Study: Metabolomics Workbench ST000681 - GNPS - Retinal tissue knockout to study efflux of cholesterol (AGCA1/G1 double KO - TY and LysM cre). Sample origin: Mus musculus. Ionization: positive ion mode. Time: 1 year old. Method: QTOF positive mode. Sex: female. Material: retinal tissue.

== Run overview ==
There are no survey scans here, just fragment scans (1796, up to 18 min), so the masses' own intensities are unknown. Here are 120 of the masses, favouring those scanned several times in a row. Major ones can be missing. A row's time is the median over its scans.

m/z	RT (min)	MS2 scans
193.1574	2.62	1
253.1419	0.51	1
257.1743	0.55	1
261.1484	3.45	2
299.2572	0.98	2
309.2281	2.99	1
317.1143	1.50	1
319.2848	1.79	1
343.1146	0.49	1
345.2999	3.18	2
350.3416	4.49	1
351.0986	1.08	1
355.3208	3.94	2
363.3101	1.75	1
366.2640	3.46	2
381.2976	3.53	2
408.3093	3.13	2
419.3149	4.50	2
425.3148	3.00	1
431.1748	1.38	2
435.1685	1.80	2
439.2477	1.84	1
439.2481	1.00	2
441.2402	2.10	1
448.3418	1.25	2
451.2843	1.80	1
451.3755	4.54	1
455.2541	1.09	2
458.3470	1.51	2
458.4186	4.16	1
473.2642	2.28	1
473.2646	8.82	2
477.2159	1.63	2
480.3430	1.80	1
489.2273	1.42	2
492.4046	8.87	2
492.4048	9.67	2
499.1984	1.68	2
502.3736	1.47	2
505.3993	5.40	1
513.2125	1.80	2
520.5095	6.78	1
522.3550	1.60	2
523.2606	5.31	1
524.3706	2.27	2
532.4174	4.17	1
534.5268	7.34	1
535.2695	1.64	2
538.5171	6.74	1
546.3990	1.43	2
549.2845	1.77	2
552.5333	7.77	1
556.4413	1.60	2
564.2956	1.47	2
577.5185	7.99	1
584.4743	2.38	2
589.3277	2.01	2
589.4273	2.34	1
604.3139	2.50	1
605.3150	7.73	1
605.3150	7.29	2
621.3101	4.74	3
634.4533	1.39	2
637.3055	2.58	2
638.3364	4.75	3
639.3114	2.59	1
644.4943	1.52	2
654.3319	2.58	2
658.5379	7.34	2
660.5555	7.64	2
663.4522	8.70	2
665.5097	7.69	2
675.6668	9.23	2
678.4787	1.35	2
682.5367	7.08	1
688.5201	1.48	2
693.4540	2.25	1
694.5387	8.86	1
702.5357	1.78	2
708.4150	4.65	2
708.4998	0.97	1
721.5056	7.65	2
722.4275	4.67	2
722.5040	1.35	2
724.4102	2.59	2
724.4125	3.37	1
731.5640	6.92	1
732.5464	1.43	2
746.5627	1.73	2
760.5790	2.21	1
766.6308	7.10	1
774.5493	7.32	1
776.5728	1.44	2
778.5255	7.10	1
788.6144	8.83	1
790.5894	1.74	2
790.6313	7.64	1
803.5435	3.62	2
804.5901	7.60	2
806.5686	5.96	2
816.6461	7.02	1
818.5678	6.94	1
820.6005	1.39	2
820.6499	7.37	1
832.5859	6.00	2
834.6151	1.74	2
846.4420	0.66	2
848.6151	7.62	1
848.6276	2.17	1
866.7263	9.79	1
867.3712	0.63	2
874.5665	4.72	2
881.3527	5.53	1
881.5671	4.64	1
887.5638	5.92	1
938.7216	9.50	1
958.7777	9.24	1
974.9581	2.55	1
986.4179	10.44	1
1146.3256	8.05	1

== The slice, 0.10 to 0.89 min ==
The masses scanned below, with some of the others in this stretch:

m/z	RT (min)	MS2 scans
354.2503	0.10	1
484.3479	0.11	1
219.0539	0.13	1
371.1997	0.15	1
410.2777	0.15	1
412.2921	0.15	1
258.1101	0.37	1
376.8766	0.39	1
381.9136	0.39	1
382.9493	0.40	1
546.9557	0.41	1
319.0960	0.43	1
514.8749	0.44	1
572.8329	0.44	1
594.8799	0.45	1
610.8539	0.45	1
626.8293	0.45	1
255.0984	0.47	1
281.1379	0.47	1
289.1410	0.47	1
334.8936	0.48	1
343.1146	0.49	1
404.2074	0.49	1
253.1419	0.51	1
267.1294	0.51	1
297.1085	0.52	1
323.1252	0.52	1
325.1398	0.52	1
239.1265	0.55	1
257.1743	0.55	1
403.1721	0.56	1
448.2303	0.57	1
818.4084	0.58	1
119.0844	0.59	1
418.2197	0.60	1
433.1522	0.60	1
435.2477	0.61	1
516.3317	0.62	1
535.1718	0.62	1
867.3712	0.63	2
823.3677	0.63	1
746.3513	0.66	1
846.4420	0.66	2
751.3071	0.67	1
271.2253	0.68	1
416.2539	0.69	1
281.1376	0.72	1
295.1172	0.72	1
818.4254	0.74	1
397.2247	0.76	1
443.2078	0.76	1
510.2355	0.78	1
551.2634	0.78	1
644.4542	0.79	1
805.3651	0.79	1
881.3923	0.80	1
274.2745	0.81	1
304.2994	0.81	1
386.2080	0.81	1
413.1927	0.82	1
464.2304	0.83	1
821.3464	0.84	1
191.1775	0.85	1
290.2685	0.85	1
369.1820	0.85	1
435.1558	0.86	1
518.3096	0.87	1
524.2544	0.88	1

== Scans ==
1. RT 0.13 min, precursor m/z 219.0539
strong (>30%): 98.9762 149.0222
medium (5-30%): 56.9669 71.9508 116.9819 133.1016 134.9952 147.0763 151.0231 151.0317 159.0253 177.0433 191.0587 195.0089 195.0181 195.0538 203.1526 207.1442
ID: Neutral losses: CO to 191.0587, C2H2O to 177.0433.

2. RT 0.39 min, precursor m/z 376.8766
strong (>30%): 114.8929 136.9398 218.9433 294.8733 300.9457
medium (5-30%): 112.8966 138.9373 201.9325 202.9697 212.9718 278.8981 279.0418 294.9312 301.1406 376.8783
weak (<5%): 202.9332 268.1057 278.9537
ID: Reads as inorganic or metal-containing ion.

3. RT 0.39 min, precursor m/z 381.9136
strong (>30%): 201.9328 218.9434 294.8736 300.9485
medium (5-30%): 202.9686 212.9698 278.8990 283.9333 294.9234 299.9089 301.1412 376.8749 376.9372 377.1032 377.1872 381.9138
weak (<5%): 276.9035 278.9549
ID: Reads as inorganic or metal-containing ion.

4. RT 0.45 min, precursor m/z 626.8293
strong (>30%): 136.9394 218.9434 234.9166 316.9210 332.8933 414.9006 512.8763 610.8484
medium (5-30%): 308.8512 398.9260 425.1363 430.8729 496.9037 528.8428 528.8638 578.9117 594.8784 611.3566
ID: Reads as inorganic or metal-containing ion.

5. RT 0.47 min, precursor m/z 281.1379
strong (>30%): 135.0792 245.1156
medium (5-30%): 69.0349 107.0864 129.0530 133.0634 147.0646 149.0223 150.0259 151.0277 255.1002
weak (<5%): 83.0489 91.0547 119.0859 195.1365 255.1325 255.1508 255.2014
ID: Neutral losses: 2 H2O to 245.1156, C6H10O4 to 135.0792.

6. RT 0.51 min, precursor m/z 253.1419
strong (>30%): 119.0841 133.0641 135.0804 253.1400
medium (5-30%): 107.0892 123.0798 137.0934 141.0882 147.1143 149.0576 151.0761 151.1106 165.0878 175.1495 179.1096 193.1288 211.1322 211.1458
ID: Best ion formula, uncertain: C14H21O4+. A better scan would help confirm this.
Assigned peaks:
  m/z 253.1400 precursor
  m/z 211.1322 C12H19O3+ loss of C2H2O
  m/z 151.1106 C10H15O+
  m/z 135.0804 C9H11O+
  m/z 133.0641 C9H9O+
  m/z 123.0798 C8H11O+

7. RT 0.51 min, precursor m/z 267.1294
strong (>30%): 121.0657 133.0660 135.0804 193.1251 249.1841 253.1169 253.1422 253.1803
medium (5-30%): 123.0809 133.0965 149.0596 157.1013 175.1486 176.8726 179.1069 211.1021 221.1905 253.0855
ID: Small ions: 133.0965 C5H13N2O2+.

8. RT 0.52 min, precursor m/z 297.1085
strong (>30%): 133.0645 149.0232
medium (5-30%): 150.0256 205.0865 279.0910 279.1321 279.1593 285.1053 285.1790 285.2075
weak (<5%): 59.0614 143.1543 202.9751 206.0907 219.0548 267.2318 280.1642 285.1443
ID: Best ion formula, uncertain: C13H17N2O6+. The call may need more than this one scan.
Assigned peaks:
  m/z 205.0865 C12H13O3+ loss of CH4N2O3
  m/z 149.0232 C8H5O3+
  m/z 133.0645 C9H9O+

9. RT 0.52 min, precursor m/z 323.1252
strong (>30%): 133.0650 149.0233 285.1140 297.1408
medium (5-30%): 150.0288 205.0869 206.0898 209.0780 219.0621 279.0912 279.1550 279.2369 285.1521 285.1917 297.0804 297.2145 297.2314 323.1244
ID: Best ion formula, uncertain: C18H20NaO4+.

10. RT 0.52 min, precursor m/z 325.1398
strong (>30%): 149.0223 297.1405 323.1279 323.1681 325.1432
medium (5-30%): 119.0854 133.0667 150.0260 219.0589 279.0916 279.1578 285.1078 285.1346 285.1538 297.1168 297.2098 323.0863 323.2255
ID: Small ions: 119.0854 C9H11+.

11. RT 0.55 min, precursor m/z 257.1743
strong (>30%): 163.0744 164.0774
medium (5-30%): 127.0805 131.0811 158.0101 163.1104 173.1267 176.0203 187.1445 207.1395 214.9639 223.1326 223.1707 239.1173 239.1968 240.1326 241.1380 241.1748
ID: Best ion formula, uncertain: C14H25O4+. The call may need more than this one scan. Much of the strong signal is not assigned to this ion.

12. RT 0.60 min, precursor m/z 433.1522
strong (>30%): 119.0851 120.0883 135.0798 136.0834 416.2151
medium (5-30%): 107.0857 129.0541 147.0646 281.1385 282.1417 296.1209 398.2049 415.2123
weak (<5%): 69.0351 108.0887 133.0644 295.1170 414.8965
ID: Small ions: 119.0851 C9H11+, 107.0857 C8H11+.

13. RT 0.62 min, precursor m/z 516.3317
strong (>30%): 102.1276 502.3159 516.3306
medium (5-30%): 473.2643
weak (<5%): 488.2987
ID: Candidate ion formulas, none certain: C30H46NO6+, score 0.74. Under C30H46NO6+: assigned product ions: 502.3159 C29H44NO6+, 102.1276 C6H16N+.

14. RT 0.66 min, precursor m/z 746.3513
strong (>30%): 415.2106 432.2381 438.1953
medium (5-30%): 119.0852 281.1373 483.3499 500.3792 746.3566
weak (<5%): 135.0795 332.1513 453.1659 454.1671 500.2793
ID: Small ions: 119.0852 C9H11+. Candidate ion formulas, none certain: C35H57NO14P+, score 0.25.

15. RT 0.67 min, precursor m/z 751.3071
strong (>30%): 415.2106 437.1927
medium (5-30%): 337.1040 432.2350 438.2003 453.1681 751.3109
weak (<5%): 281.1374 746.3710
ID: Candidate ion formulas, none certain: C39H47N2O13+, score 0.09.

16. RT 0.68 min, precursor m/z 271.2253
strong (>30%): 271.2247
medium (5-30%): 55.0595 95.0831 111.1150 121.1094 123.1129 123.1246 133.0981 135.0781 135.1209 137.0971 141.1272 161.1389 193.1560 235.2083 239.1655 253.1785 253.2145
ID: Best ion formula, uncertain: C16H31O3+. A better scan would help confirm this.

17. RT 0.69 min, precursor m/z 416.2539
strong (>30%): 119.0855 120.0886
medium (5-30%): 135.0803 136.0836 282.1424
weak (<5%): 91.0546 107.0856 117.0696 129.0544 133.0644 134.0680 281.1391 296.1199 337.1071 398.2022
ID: Small ions: 135.0803 C9H11O+, 119.0855 C9H11+. Candidate ion formulas, none certain: C23H34N3O4+, score 0.26.

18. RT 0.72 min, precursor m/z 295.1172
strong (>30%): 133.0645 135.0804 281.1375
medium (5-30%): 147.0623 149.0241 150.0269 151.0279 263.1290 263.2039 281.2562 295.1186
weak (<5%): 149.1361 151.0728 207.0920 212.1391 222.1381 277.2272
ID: Neutral losses: C6H10O5 to 133.0645. Small ions: 135.0804 C9H11O+.

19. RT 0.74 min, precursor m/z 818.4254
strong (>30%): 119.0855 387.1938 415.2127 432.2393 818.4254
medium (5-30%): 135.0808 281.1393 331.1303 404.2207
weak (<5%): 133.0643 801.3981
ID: Small ions: 135.0808 C9H11O+, 119.0855 C9H11+.

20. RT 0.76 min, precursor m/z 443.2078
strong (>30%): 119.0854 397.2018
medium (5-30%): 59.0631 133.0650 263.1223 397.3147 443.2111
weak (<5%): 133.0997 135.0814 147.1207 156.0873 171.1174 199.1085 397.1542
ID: Best ion formula, uncertain: C26H27N4O3+.
Assigned peaks:
  m/z 443.2111 precursor
  m/z 397.2018 C25H25N4O+ loss of CH2O2
  m/z 397.1542 C25H21N2O3+ loss of CH6N2
  m/z 133.0650 C9H9O+
  m/z 119.0854 C9H11+

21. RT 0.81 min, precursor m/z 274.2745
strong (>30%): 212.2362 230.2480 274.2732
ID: Likely formula C16H35NO2 ([M+H]+, ion C16H36NO2+).
Assigned peaks:
  m/z 274.2732 precursor
  m/z 230.2480 C14H32NO+ loss of C2H4O
  m/z 212.2362 C14H30N+ loss of C2H6O2
Possible structures (probability):
  Palmitic acid, CCCCCCCCCCCCCCCC(=O)O as [M+NH4]+ 14%
  2-hydroxydodecyl-(1-hydroxyethyl)-dimethylazanium, CCCCCCCCCCC(O)C[N+](C)(C)C(C)O as [M]+ 3%
  not listed 83%

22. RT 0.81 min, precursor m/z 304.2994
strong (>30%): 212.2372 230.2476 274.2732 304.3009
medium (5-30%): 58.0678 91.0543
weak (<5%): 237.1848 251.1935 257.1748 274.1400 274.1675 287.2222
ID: Best ion formula, uncertain: C21H38N+.

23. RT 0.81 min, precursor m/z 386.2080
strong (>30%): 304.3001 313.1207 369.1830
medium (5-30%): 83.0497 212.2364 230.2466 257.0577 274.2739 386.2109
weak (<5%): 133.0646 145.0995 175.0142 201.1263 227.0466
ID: Best ion formula, uncertain: C19H33NO5P+.
Assigned peaks:
  m/z 386.2109 precursor
  m/z 369.1830 C19H30O5P+ loss of NH3
  m/z 313.1207 C15H22O5P+ loss of C4H11N
  m/z 257.0577 C11H14O5P+
  m/z 212.2364 C14H30N+
  m/z 83.0497 C5H7O+

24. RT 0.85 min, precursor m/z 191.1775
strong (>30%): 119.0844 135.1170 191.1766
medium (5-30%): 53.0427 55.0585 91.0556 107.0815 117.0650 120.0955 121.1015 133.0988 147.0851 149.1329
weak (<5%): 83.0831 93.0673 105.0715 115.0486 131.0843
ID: No confident match or formula.

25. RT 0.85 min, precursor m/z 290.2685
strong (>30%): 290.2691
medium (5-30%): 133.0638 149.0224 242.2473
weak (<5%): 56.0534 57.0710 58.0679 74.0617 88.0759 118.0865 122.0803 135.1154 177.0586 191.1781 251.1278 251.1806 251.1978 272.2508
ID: Best ion formula, uncertain: C16H36NO3+.

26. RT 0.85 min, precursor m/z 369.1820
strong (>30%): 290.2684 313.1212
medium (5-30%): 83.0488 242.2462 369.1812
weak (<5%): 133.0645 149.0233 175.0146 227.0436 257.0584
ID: Best ion formula, uncertain: C21H25N2O4+. A better scan would help confirm this. Much of the strong signal is not assigned to this ion.

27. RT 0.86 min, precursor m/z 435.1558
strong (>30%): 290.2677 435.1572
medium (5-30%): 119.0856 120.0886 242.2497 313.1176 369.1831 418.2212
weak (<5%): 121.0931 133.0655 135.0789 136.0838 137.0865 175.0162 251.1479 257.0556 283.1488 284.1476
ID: Best ion formula, uncertain: C24H28KO5+. This ion alone may not settle the call.

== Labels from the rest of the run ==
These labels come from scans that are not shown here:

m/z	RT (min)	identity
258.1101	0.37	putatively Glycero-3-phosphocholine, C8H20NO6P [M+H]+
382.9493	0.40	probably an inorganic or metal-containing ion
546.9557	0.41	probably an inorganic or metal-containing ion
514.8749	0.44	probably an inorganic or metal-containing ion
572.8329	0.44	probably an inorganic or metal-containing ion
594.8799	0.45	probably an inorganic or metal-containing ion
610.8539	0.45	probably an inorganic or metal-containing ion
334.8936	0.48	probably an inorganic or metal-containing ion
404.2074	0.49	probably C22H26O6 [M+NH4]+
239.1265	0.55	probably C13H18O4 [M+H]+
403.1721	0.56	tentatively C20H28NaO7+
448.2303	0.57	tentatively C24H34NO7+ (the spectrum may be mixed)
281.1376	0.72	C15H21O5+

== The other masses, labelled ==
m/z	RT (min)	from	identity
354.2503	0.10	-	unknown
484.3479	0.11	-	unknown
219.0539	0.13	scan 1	unknown
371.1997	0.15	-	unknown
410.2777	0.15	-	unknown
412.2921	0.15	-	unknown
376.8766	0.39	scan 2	probably an inorganic or metal-containing ion
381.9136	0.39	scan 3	probably an inorganic or metal-containing ion
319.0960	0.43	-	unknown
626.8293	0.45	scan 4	probably an inorganic or metal-containing ion
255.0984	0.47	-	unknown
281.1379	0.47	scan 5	unknown
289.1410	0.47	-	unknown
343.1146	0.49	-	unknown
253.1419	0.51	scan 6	tentatively C14H21O4+
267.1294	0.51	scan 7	unknown
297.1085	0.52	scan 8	tentatively C13H17N2O6+
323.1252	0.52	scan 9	tentatively C18H20NaO4+
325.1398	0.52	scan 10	unknown
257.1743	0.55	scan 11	tentatively C14H25O4+ (the spectrum may be mixed)
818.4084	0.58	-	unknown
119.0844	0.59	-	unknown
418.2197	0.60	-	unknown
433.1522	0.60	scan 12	unknown
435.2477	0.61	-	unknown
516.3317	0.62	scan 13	unknown
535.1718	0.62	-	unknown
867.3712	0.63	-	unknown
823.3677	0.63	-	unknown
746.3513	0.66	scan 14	unknown
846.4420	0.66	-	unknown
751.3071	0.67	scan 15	unknown
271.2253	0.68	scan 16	tentatively C16H31O3+
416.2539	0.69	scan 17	unknown
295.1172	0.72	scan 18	unknown
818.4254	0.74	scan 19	unknown
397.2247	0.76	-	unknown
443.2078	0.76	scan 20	tentatively C26H27N4O3+
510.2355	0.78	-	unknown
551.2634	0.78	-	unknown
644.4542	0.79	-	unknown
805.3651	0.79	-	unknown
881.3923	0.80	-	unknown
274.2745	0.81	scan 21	probably C16H35NO2 [M+H]+
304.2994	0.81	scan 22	tentatively C21H38N+
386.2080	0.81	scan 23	tentatively C19H33NO5P+
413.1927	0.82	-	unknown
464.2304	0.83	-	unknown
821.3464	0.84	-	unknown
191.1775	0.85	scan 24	unknown
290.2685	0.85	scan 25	tentatively C16H36NO3+
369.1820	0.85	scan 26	tentatively C21H25N2O4+ (the spectrum may be mixed)
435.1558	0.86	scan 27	tentatively C24H28KO5+
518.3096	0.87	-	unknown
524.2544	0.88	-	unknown